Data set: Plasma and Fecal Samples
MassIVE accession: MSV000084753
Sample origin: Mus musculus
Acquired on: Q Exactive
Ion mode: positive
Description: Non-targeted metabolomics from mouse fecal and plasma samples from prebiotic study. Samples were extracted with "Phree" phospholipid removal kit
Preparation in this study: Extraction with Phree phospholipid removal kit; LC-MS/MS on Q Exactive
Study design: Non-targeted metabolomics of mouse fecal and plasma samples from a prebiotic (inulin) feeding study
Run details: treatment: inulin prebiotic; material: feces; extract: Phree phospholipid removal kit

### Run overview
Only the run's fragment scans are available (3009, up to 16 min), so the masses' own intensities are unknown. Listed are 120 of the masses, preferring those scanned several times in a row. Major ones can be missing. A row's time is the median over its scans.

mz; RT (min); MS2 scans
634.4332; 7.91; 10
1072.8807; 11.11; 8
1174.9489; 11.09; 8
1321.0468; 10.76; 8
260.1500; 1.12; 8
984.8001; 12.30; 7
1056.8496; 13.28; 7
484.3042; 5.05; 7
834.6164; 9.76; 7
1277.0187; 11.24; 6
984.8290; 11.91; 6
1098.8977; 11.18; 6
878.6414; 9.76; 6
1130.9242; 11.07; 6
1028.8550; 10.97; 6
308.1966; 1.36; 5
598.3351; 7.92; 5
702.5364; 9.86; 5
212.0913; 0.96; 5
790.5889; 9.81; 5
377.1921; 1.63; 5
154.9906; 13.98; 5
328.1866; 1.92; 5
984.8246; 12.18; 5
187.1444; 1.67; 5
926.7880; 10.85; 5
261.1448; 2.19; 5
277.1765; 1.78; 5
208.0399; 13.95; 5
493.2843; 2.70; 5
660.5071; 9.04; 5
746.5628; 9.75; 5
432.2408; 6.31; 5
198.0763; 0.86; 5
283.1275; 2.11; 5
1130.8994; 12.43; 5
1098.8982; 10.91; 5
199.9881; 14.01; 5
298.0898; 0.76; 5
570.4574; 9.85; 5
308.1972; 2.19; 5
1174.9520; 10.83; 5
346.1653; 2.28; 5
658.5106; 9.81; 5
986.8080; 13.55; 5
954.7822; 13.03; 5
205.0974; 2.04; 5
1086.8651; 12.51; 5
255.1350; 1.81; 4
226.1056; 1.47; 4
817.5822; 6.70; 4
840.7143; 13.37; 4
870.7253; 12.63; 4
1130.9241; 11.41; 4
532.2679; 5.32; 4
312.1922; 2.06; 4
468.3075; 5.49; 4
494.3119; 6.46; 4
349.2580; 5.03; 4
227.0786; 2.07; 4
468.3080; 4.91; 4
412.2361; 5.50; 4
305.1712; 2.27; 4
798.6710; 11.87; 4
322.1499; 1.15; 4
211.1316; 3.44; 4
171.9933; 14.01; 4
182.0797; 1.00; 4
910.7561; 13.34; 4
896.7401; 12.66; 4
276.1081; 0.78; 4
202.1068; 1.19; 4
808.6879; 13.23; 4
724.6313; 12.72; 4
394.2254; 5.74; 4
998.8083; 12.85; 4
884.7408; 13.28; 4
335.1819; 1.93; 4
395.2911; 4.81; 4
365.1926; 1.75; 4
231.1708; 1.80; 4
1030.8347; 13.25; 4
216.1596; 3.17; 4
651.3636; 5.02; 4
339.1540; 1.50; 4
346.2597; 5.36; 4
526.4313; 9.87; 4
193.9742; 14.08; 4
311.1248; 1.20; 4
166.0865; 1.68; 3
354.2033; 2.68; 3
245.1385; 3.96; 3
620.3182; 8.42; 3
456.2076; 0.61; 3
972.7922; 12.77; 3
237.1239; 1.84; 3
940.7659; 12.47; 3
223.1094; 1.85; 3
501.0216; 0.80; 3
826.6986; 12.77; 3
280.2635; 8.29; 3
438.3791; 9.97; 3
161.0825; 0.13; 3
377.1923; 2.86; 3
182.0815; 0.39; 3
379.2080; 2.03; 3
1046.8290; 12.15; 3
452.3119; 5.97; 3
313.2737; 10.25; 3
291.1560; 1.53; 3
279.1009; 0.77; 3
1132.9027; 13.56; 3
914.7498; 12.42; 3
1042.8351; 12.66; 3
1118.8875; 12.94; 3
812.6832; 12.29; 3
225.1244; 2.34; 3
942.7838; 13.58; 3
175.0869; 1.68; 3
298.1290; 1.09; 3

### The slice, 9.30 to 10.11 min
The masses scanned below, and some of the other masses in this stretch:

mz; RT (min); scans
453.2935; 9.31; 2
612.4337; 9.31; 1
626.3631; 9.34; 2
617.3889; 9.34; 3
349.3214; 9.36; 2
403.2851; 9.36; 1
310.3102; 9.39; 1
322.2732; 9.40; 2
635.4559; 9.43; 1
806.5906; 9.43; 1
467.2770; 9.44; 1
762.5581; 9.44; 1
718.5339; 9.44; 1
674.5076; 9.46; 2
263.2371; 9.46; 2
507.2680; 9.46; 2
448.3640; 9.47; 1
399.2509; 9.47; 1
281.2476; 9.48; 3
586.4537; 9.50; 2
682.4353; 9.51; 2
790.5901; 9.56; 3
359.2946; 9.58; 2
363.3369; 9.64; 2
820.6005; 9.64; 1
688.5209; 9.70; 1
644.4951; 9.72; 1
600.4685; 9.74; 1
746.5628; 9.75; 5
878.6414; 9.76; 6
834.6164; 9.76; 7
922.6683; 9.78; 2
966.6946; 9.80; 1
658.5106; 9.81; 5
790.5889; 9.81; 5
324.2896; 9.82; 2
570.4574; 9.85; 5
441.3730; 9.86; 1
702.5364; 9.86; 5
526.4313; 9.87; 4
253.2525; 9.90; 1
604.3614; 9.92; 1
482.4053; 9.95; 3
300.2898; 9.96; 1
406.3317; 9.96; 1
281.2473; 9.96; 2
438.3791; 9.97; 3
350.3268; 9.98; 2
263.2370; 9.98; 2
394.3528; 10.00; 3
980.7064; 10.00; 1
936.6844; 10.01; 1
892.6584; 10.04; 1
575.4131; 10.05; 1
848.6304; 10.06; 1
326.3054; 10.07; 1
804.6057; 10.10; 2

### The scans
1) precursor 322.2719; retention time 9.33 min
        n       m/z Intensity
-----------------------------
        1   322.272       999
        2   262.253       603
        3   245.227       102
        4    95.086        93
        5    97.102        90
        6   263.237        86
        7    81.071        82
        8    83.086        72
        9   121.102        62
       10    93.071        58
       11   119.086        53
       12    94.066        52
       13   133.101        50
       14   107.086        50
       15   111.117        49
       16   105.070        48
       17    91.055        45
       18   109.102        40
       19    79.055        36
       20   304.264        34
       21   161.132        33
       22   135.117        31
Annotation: Small ions: 161.132 C12H17+, 121.102 C9H13+, 119.086 C9H11+, 111.117 C8H15+, 109.102 C8H13+, 107.086 C8H11+, 105.070 C8H9+, 97.102 C7H13+, 95.086 C7H11+, 94.066 C6H8N+, 93.071 C7H9+, 91.055 C7H7+, 83.086 C6H11+, 81.071 C6H9+, 79.055 C6H7+. Candidate ion formulas, none certain: C18H37NNaO2+, score 0.09.

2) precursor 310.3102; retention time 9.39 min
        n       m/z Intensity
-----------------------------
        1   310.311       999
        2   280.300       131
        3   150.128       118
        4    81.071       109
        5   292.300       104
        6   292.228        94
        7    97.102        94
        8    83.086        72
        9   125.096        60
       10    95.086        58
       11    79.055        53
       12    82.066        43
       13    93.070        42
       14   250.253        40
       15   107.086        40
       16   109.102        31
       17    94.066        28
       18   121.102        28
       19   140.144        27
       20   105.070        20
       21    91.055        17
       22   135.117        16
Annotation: The ion is C20H40NO+.
Fragment ions:
  m/z 310.311 C20H40NO+ precursor
  m/z 292.300 C20H38N+ loss of H2O
  m/z 280.300 C19H38N+ loss of CH2O
  m/z 250.253 C17H32N+ loss of C3H8O
  m/z 150.128 C10H16N+
  m/z 140.144 C9H18N+
  m/z 135.117 C10H15+
  m/z 125.096 C8H13O+
  m/z 121.102 C9H13+
  m/z 109.102 C8H13+
  m/z 107.086 C8H11+
  m/z 105.070 C8H9+
  m/z 97.102 C7H13+
  m/z 95.086 C7H11+
  m/z 94.066 C6H8N+
  m/z 93.070 C7H9+
  m/z 91.055 C7H7+
  m/z 83.086 C6H11+
  m/z 82.066 C5H8N+
  m/z 81.071 C6H9+
  m/z 79.055 C6H7+

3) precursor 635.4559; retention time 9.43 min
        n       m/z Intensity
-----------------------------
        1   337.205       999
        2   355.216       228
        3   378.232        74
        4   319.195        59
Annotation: Candidate ion formulas, none certain: C43H59N2O2+, score 0.09.

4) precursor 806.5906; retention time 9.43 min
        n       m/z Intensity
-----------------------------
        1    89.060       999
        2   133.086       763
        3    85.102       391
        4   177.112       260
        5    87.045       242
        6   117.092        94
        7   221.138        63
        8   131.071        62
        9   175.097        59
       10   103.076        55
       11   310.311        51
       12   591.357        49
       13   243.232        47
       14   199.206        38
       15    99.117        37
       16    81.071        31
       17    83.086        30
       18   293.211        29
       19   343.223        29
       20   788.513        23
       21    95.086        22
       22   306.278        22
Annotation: Small ions: 133.086 C6H13O3+, 131.071 C6H11O3+, 117.092 C6H13O2+, 103.076 C5H11O2+, 89.060 C4H9O2+, 87.045 C4H7O2+, 85.102 C6H13+. Commonly read as 133.086 (polyethylene glycol unit), 89.060 (polyethylene glycol unit), though other structures fit.

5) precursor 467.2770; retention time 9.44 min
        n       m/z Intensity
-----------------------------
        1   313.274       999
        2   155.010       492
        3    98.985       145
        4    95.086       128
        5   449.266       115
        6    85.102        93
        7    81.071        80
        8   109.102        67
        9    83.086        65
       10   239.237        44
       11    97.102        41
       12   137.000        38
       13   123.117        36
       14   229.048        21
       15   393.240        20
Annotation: Best ion formula, uncertain: C22H44O8P+.
Fragment ions:
  m/z 449.266 C22H42O7P+ loss of H2O
  m/z 313.274 C19H37O3+
  m/z 239.237 C16H31O+
  m/z 155.010 C3H8O5P+
  m/z 109.102 C8H13+
  m/z 98.985 H4O4P+
  m/z 97.102 C7H13+
  m/z 95.086 C7H11+
  m/z 85.102 C6H13+
  m/z 83.086 C6H11+
  m/z 81.071 C6H9+

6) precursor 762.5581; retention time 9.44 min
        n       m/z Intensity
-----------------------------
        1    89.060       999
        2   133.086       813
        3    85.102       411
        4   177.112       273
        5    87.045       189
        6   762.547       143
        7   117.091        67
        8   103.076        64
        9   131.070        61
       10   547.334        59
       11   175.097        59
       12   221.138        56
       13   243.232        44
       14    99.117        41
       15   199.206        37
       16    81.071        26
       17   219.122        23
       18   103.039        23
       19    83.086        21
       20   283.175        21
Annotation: Best ion formula, uncertain: C37H80NO14+.
Chance of each structure for C37H76O14 [M+NH4]+:
  12% CCCCCCCCCCOCC(C)OCCOCCOCCOCCOCCOCCOCCOCCOCCOCCOCCOCCO (in silico)
  3% CCCCCCCCCCCOCCOCCOCCOCCOCCOCCOCCOCCOCCOCCOCCOCCOCCO
  85% not listed
Fragment ions:
  m/z 547.334 C24H51O13+
  m/z 243.232 C15H31O2+
  m/z 221.138 C10H21O5+
  m/z 177.112 C8H17O4+
  m/z 175.097 C8H15O4+
  m/z 133.086 C6H13O3+
  m/z 131.070 C6H11O3+
  m/z 117.091 C6H13O2+
  m/z 103.076 C5H11O2+
  m/z 99.117 C7H15+
  m/z 89.060 C4H9O2+
  m/z 87.045 C4H7O2+
  m/z 85.102 C6H13+

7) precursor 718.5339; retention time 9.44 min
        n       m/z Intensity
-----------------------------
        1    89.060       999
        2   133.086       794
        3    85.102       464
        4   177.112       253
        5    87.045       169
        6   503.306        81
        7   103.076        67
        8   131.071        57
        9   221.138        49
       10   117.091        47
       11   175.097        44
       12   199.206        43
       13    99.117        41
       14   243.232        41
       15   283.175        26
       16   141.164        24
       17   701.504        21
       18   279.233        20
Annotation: C35H76NO13+; most likely C35H72O13 as [M+NH4]+. No structure assigned. Likely class: Organooxygen compounds.
Chance of each structure for C35H72O13 [M+NH4]+:
  48% CCCCCCCCCCCOCCOCCOCCOCCOCCOCCOCCOCCOCCOCCOCCOCCO
  52% not listed
Fragment ions:
  m/z 503.306 C22H47O12+
  m/z 243.232 C15H31O2+
  m/z 221.138 C10H21O5+
  m/z 199.206 C13H27O+
  m/z 177.112 C8H17O4+
  m/z 175.097 C8H15O4+
  m/z 133.086 C6H13O3+
  m/z 131.071 C6H11O3+
  m/z 117.091 C6H13O2+
  m/z 103.076 C5H11O2+
  m/z 99.117 C7H15+
  m/z 89.060 C4H9O2+
  m/z 87.045 C4H7O2+
  m/z 85.102 C6H13+

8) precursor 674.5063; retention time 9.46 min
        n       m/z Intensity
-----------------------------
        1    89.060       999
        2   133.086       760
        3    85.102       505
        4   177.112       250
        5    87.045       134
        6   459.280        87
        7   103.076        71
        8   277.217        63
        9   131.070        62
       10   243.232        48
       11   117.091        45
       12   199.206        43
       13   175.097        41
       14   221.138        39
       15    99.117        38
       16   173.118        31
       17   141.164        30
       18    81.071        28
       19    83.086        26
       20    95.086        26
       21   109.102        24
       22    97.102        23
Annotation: [M+NH4]+ of C33H68O12; a weak lead is CCCCCCCCCCCOCCOCCOCCOCCOCCOCCOCCOCCOCCOCCOCCO or something close to it. Likely class: Organooxygen compounds.
Fragment ions:
  m/z 459.280 C20H43O11+
  m/z 277.217 C18H29O2+
  m/z 243.232 C15H31O2+
  m/z 199.206 C13H27O+
  m/z 177.112 C8H17O4+
  m/z 175.097 C8H15O4+
  m/z 133.086 C6H13O3+
  m/z 131.070 C6H11O3+
  m/z 117.091 C6H13O2+
  m/z 103.076 C5H11O2+
  m/z 89.060 C4H9O2+
  m/z 87.045 C4H7O2+
  m/z 85.102 C6H13+

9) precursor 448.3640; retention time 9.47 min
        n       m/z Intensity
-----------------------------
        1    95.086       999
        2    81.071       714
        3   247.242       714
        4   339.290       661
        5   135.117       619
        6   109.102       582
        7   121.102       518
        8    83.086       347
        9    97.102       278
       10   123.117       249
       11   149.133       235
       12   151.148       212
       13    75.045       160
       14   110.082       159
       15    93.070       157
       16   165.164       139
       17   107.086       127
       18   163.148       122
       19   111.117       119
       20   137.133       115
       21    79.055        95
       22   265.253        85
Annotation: [M+NH4]+ of C24H46O6; a weak lead is Diglyceryl monooleate, CCCCCCCCC=CCCCCCCCC(=O)OCC(O)COCC(O)CO or something close to it.
Chance of each structure for C24H46O6 [M+NH4]+:
  28% Diglyceryl monooleate, CCCCCCCCC=CCCCCCCCC(=O)OCC(O)COCC(O)CO
  9% [2-(2,3-dihydroxypropoxy)-3-hydroxypropyl] octadec-9-enoate, CCCCCCCCC=CCCCCCCCC(=O)OCC(CO)OCC(O)CO
  6% CCCCCCCCC=CCCCCCCCC(=O)OC(CO)COCC(O)CO
  57% not listed
Fragment ions:
  m/z 339.290 C21H39O3+
  m/z 165.164 C12H21+
  m/z 163.148 C12H19+
  m/z 151.148 C11H19+
  m/z 149.133 C11H17+
  m/z 137.133 C10H17+
  m/z 135.117 C10H15+
  m/z 123.117 C9H15+
  m/z 121.102 C9H13+
  m/z 111.117 C8H15+
  m/z 109.102 C8H13+
  m/z 107.086 C8H11+
  m/z 97.102 C7H13+
  m/z 95.086 C7H11+
  m/z 93.070 C7H9+
  m/z 83.086 C6H11+
  m/z 81.071 C6H9+
  m/z 79.055 C6H7+
  m/z 75.045 C3H7O2+

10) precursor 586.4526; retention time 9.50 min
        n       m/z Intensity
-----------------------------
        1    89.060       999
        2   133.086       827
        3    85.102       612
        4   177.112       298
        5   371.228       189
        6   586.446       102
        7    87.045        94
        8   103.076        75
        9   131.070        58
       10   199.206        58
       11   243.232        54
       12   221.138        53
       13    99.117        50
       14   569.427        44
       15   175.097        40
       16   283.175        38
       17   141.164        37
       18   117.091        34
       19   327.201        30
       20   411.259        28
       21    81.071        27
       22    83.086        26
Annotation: [M+NH4]+ of C29H60O10; a weak lead is CCCCCCCCCCCOCCOCCOCCOCCOCCOCCOCCOCCOCCO or something close to it. Likely class: Organooxygen compounds.
Fragment ions:
  m/z 569.427 C29H61O10+ loss of NH3
  m/z 371.228 C16H35O9+
  m/z 243.232 C15H31O2+
  m/z 221.138 C10H21O5+
  m/z 199.206 C13H27O+
  m/z 177.112 C8H17O4+
  m/z 133.086 C6H13O3+
  m/z 131.070 C6H11O3+
  m/z 103.076 C5H11O2+
  m/z 99.117 C7H15+
  m/z 89.060 C4H9O2+
  m/z 87.045 C4H7O2+
  m/z 85.102 C6H13+

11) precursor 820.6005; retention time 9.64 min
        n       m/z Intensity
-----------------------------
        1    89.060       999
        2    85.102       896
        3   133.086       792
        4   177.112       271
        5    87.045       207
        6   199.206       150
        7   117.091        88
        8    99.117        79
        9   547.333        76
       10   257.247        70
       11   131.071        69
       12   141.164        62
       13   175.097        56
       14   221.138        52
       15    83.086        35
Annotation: [M+NH4]+ of C40H82O15; a weak lead is CCCCCCCCCCCCOCCOCCOCCOCCOCCOCCOCCOCCOCCOCCOCCOCCOCCOCCO or something close to it.
Fragment ions:
  m/z 547.333 C24H51O13+
  m/z 257.247 C16H33O2+
  m/z 221.138 C10H21O5+
  m/z 199.206 C13H27O+
  m/z 177.112 C8H17O4+
  m/z 175.097 C8H15O4+
  m/z 141.164 C10H21+
  m/z 133.086 C6H13O3+
  m/z 131.071 C6H11O3+
  m/z 117.091 C6H13O2+
  m/z 99.117 C7H15+
  m/z 89.060 C4H9O2+
  m/z 87.045 C4H7O2+
  m/z 85.102 C6H13+

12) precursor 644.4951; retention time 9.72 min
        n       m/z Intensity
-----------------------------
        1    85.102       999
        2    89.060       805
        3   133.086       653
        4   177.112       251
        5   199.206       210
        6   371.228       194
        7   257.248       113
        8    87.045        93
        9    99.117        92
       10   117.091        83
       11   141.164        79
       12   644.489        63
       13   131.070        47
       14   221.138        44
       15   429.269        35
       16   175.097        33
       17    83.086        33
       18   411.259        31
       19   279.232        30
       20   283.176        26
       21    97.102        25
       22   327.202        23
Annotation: [M+NH4]+ of C32H66O11; a weak lead is CCCCCCCCCCCCOCCOCCOCCOCCOCCOCCOCCOCCOCCOCCO or something close to it. Likely class: Organooxygen compounds.
Fragment ions:
  m/z 644.489 C32H70NO11+ precursor
  m/z 371.228 C16H35O9+
  m/z 257.248 C16H33O2+
  m/z 221.138 C10H21O5+
  m/z 199.206 C13H27O+
  m/z 177.112 C8H17O4+
  m/z 141.164 C10H21+
  m/z 133.086 C6H13O3+
  m/z 131.070 C6H11O3+
  m/z 117.091 C6H13O2+
  m/z 99.117 C7H15+
  m/z 89.060 C4H9O2+
  m/z 87.045 C4H7O2+
  m/z 85.102 C6H13+

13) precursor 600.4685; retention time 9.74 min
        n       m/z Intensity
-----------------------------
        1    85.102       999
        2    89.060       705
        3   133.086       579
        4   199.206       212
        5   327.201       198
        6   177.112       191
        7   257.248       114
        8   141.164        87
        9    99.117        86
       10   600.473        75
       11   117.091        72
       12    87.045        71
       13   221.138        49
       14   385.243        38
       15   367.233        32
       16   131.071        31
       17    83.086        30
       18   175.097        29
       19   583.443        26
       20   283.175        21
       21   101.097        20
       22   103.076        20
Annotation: [M+NH4]+ of C30H62O10; a weak lead is CCCCCCCCCCOCC(C)OCC(C)OCCOCCOCCOCCOCCOCCOCCO or something close to it.
Fragment ions:
  m/z 600.473 C30H66NO10+ precursor
  m/z 327.201 C14H31O8+
  m/z 257.248 C16H33O2+
  m/z 221.138 C10H21O5+
  m/z 199.206 C13H27O+
  m/z 177.112 C8H17O4+
  m/z 141.164 C10H21+
  m/z 133.086 C6H13O3+
  m/z 117.091 C6H13O2+
  m/z 99.117 C7H15+
  m/z 89.060 C4H9O2+
  m/z 87.045 C4H7O2+
  m/z 85.102 C6H13+

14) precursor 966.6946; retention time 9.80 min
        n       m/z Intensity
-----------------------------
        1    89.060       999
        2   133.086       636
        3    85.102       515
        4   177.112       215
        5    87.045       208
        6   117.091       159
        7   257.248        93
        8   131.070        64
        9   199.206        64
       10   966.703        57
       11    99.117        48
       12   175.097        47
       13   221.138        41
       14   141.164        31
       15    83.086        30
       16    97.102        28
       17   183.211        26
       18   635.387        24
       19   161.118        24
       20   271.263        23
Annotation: [M+NH4]+ of C47H96O18; a weak lead is CCCCCCCCCCCCCOCCOCCOCCOCCOCCOCCOCCOCCOCCOCCOCCOCCOCCOCCOCCOCCOCCO or something close to it.
Chance of each structure for C47H96O18 [M+NH4]+:
  30% CCCCCCCCCCCCCOCCOCCOCCOCCOCCOCCOCCOCCOCCOCCOCCOCCOCCOCCOCCOCCOCCO
  11% CC(C)CCCCCCCCCCOCCOCCOCCOCCOCCOCCOCCOCCOCCOCCOCCOCCOCCOCCOCCOCCOCCO
  59% not listed
Fragment ions:
  m/z 966.703 C47H100NO18+ precursor
  m/z 257.248 C16H33O2+
  m/z 221.138 C10H21O5+
  m/z 199.206 C13H27O+
  m/z 177.112 C8H17O4+
  m/z 175.097 C8H15O4+
  m/z 133.086 C6H13O3+
  m/z 131.070 C6H11O3+
  m/z 117.091 C6H13O2+
  m/z 99.117 C7H15+
  m/z 89.060 C4H9O2+
  m/z 87.045 C4H7O2+
  m/z 85.102 C6H13+

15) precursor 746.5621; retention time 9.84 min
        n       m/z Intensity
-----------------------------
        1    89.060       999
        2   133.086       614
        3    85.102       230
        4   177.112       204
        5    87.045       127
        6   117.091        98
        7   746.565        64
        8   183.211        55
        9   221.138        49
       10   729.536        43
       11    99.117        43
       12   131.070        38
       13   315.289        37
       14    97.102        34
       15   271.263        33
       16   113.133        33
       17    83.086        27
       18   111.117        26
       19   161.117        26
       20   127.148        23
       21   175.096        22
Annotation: [M+NH4]+ of C37H76O13; a weak lead is CCCCCCCCCCCCCOCCOCCOCCOCCOCCOCCOCCOCCOCCOCCOCCOCCO or something close to it.
Chance of each structure for C37H76O13 [M+NH4]+:
  37% CCCCCCCCCCCCCOCCOCCOCCOCCOCCOCCOCCOCCOCCOCCOCCOCCO
  4% CC(C)CCCCCCCCCCOCCOCCOCCOCCOCCOCCOCCOCCOCCOCCOCCOCCO
  59% not listed
Fragment ions:
  m/z 746.565 C37H80NO13+ precursor
  m/z 729.536 C37H77O13+ loss of NH3
  m/z 221.138 C10H21O5+
  m/z 183.211 C13H27+
  m/z 177.112 C8H17O4+
  m/z 133.086 C6H13O3+
  m/z 117.091 C6H13O2+
  m/z 99.117 C7H15+
  m/z 89.060 C4H9O2+
  m/z 87.045 C4H7O2+
  m/z 85.102 C6H13+

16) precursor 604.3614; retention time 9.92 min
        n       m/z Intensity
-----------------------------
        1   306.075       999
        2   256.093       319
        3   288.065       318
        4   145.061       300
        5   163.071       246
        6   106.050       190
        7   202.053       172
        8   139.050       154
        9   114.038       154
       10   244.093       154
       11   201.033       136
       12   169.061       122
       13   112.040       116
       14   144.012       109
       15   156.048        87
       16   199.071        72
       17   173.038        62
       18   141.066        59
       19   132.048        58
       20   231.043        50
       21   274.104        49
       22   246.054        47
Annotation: Small ions: 169.061 C7H9N2O3+, 145.061 C5H9N2O3+, 141.066 C6H9N2O2+, 139.050 C6H7N2O2+, 112.040 C5H6NO2+, 106.050 C3H8NO3+.

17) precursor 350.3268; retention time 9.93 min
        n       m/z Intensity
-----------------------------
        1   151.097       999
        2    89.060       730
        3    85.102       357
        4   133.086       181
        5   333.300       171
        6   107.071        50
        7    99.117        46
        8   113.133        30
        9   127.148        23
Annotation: [M+NH4]+ of C19H40O4; a weak lead is 2-[2-(2-tridecoxyethoxy)ethoxy]ethanol, CCCCCCCCCCCCCOCCOCCOCCO or something close to it.
Fragment ions:
  m/z 333.300 C19H41O4+ loss of NH3
  m/z 151.097 C6H15O4+
  m/z 107.071 C4H11O3+
  m/z 99.117 C7H15+
  m/z 85.102 C6H13+

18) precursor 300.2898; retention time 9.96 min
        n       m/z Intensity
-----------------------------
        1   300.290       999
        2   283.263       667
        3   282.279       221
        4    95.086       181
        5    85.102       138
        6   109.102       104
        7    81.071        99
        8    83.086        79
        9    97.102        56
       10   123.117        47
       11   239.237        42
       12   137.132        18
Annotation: [M+H]+ of C18H37NO2; probably Palmitoylethanolamide, CCCCCCCCCCCCCCCC(=O)NCCO or a near isomer.
Fragment ions:
  m/z 300.290 C18H38NO2+ precursor
  m/z 283.263 C18H35O2+ loss of NH3
  m/z 282.279 C18H36NO+ loss of H2O
  m/z 239.237 C16H31O+ loss of C2H7NO
  m/z 123.117 C9H15+
  m/z 109.102 C8H13+
  m/z 97.102 C7H13+
  m/z 95.086 C7H11+
  m/z 85.102 C6H13+
  m/z 83.086 C6H11+
  m/z 81.071 C6H9+

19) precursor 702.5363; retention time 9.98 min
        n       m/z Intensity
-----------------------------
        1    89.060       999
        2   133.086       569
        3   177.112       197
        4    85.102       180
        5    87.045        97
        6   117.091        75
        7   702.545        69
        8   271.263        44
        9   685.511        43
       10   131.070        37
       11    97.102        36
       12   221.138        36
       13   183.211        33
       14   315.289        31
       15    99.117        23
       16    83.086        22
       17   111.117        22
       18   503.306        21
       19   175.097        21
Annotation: C35H76NO12+; most likely C35H72O12 as [M+NH4]+. No structure assigned.
Chance of each structure for C35H72O12 [M+NH4]+:
  47% CCCCCCCCCCCCCOCCOCCOCCOCCOCCOCCOCCOCCOCCOCCOCCO
  4% CC(C)CCCCCCCCCCOCCOCCOCCOCCOCCOCCOCCOCCOCCOCCOCCO
  49% not listed
Fragment ions:
  m/z 702.545 C35H76NO12+ precursor
  m/z 685.511 C35H73O12+ loss of NH3
  m/z 271.263 C17H35O2+
  m/z 177.112 C8H17O4+
  m/z 133.086 C6H13O3+
  m/z 117.091 C6H13O2+
  m/z 89.060 C4H9O2+
  m/z 87.045 C4H7O2+
  m/z 85.102 C6H13+

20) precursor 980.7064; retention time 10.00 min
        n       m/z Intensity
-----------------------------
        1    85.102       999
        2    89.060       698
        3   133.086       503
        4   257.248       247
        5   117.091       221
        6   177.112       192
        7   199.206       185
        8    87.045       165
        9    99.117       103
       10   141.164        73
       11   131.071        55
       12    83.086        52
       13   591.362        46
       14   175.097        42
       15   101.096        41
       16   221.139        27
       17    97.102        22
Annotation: C48H102NO18+; most likely C48H98O18 as [M+NH4]+. No structure assigned. Likely class: Organooxygen compounds.
Chance of each structure for C48H98O18 [M+NH4]+:
  12% CCCCCCCCCCOCC(C)OCC(C)OCC(C)OCC(C)OCCOCCOCCOCCOCCOCCOCCOCCOCCOCCOCCOCCOCCO (in silico)
  88% not listed
Fragment ions:
  m/z 591.362 C26H55O14+
  m/z 257.248 C16H33O2+
  m/z 199.206 C13H27O+
  m/z 177.112 C8H17O4+
  m/z 175.097 C8H15O4+
  m/z 141.164 C10H21+
  m/z 133.086 C6H13O3+
  m/z 131.071 C6H11O3+
  m/z 117.091 C6H13O2+
  m/z 101.096 C6H13O+
  m/z 99.117 C7H15+
  m/z 89.060 C4H9O2+
  m/z 87.045 C4H7O2+
  m/z 85.102 C6H13+
  m/z 83.086 C6H11+

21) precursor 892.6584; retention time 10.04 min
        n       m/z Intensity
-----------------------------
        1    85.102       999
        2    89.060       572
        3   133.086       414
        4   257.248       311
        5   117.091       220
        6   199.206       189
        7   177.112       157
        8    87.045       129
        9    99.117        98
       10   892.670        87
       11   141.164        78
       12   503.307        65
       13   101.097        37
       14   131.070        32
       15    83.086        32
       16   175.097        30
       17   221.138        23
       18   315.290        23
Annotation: C44H94NO16+; most likely C44H90O16 as [M+NH4]+. No structure assigned. Likely class: Organooxygen compounds.
Chance of each structure for C44H90O16 [M+NH4]+:
  21% CCCCCCCCCCOCC(C)OCC(C)OCC(C)OCC(C)OCCOCCOCCOCCOCCOCCOCCOCCOCCOCCOCCO (in silico)
  79% not listed
Fragment ions:
  m/z 503.307 C22H47O12+
  m/z 257.248 C16H33O2+
  m/z 199.206 C13H27O+
  m/z 177.112 C8H17O4+
  m/z 141.164 C10H21+
  m/z 133.086 C6H13O3+
  m/z 117.091 C6H13O2+
  m/z 99.117 C7H15+
  m/z 89.060 C4H9O2+
  m/z 87.045 C4H7O2+
  m/z 85.102 C6H13+

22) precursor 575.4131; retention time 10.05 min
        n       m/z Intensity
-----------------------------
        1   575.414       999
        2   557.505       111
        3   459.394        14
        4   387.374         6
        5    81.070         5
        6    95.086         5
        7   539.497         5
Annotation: The ion is C29H60NaO9+. This ion alone may not settle the call.

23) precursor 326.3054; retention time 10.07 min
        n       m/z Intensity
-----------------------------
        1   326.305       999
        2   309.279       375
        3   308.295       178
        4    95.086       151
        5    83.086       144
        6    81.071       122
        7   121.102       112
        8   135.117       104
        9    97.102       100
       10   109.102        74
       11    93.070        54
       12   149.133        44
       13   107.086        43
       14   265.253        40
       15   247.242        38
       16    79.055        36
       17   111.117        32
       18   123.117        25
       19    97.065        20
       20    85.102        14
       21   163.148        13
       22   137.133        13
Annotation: Tentatively the lipid NAE 18:1 (C20H39NO2, [M+H]+).
Fragment ions:
  m/z 326.305 C20H40NO2+ precursor
  m/z 309.279 C20H37O2+ loss of NH3
  m/z 308.295 C20H38NO+ loss of H2O
  m/z 265.253 C18H33O+ loss of C2H7NO
  m/z 247.242 C18H31+
  m/z 149.133 C11H17+
  m/z 135.117 C10H15+
  m/z 123.117 C9H15+
  m/z 121.102 C9H13+
  m/z 111.117 C8H15+
  m/z 109.102 C8H13+
  m/z 107.086 C8H11+
  m/z 97.102 C7H13+
  m/z 97.065 C6H9O+
  m/z 95.086 C7H11+
  m/z 93.070 C7H9+
  m/z 83.086 C6H11+
  m/z 81.071 C6H9+
  m/z 79.055 C6H7+

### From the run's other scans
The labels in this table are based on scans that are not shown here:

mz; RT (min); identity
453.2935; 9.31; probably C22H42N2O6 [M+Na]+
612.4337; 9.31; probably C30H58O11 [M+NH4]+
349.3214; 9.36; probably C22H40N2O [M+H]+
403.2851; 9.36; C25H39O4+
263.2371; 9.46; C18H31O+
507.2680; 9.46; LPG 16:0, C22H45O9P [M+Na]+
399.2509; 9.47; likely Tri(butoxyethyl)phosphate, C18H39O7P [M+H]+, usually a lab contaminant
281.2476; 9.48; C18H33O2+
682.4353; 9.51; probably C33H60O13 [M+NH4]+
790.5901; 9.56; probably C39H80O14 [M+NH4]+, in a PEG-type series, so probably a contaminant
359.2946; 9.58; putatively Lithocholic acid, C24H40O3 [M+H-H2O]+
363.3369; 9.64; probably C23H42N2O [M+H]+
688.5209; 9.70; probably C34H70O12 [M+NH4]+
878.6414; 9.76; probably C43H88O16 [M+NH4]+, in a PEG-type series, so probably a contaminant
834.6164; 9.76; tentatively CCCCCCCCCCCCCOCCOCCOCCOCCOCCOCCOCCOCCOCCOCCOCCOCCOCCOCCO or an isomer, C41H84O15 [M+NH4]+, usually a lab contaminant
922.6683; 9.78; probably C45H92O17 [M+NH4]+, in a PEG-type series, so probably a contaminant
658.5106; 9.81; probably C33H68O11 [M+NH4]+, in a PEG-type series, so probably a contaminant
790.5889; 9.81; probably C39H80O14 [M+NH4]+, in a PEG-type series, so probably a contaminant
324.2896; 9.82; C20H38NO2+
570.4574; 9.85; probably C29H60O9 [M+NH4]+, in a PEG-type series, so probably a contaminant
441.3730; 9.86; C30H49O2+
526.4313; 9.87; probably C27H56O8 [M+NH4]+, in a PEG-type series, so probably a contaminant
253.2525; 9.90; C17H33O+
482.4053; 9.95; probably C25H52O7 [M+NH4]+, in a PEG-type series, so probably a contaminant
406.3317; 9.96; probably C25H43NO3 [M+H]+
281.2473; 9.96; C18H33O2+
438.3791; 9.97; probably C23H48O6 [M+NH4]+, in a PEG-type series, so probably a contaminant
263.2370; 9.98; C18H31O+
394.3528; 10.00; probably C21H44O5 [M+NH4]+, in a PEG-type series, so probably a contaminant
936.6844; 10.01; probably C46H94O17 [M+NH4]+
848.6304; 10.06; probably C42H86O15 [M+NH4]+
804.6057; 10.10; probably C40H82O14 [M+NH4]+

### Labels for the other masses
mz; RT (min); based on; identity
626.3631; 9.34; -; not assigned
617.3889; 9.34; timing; probably [M+Na]+ of the molecule that gives 612.4337 (C30H58O11)
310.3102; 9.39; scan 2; C20H40NO+
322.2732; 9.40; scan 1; not assigned
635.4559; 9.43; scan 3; not assigned
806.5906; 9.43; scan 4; not assigned
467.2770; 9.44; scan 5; tentatively C22H44O8P+
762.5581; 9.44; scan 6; tentatively C37H80NO14+, in a PEG-type series, so probably a contaminant
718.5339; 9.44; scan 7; probably C35H72O13 [M+NH4]+, in a PEG-type series, so probably a contaminant
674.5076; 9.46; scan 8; tentatively CCCCCCCCCCCOCCOCCOCCOCCOCCOCCOCCOCCOCCOCCOCCO or an isomer, C33H68O12 [M+NH4]+, usually a lab contaminant
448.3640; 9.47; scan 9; tentatively Diglyceryl monooleate or an isomer, C24H46O6 [M+NH4]+
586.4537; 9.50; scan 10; tentatively CCCCCCCCCCCOCCOCCOCCOCCOCCOCCOCCOCCOCCO or an isomer, C29H60O10 [M+NH4]+, usually a lab contaminant
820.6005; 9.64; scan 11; tentatively CCCCCCCCCCCCOCCOCCOCCOCCOCCOCCOCCOCCOCCOCCOCCOCCOCCOCCO or an isomer, C40H82O15 [M+NH4]+, usually a lab contaminant
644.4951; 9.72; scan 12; tentatively CCCCCCCCCCCCOCCOCCOCCOCCOCCOCCOCCOCCOCCOCCO or an isomer, C32H66O11 [M+NH4]+, usually a lab contaminant
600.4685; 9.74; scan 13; tentatively CCCCCCCCCCOCC(C)OCC(C)OCCOCCOCCOCCOCCOCCOCCO or an isomer, C30H62O10 [M+NH4]+, usually a lab contaminant
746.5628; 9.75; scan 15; tentatively CCCCCCCCCCCCCOCCOCCOCCOCCOCCOCCOCCOCCOCCOCCOCCOCCO or an isomer, C37H76O13 [M+NH4]+, usually a lab contaminant
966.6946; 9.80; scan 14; tentatively CCCCCCCCCCCCCOCCOCCOCCOCCOCCOCCOCCOCCOCCOCCOCCOCCOCCOCCOCCOCCOCCO or an isomer, C47H96O18 [M+NH4]+, usually a lab contaminant
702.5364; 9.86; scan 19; probably C35H72O12 [M+NH4]+, in a PEG-type series, so probably a contaminant
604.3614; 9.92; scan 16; not assigned
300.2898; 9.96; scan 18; likely Palmitoylethanolamide or an isomer, C18H37NO2 [M+H]+
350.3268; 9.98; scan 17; tentatively 2-[2-(2-tridecoxyethoxy)ethoxy]ethanol or an isomer, C19H40O4 [M+NH4]+, usually a lab contaminant
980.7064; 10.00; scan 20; probably C48H98O18 [M+NH4]+
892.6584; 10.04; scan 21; probably C44H90O16 [M+NH4]+
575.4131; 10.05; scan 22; probably C29H60NaO9+
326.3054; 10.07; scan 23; tentatively NAE 18:1, C20H39NO2 [M+H]+

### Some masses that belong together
- At 9.31 min, 2 masses probably come from one molecule, C30H58O11: 612.4337 [M+NH4]+ and 617.3889 [M+Na]+.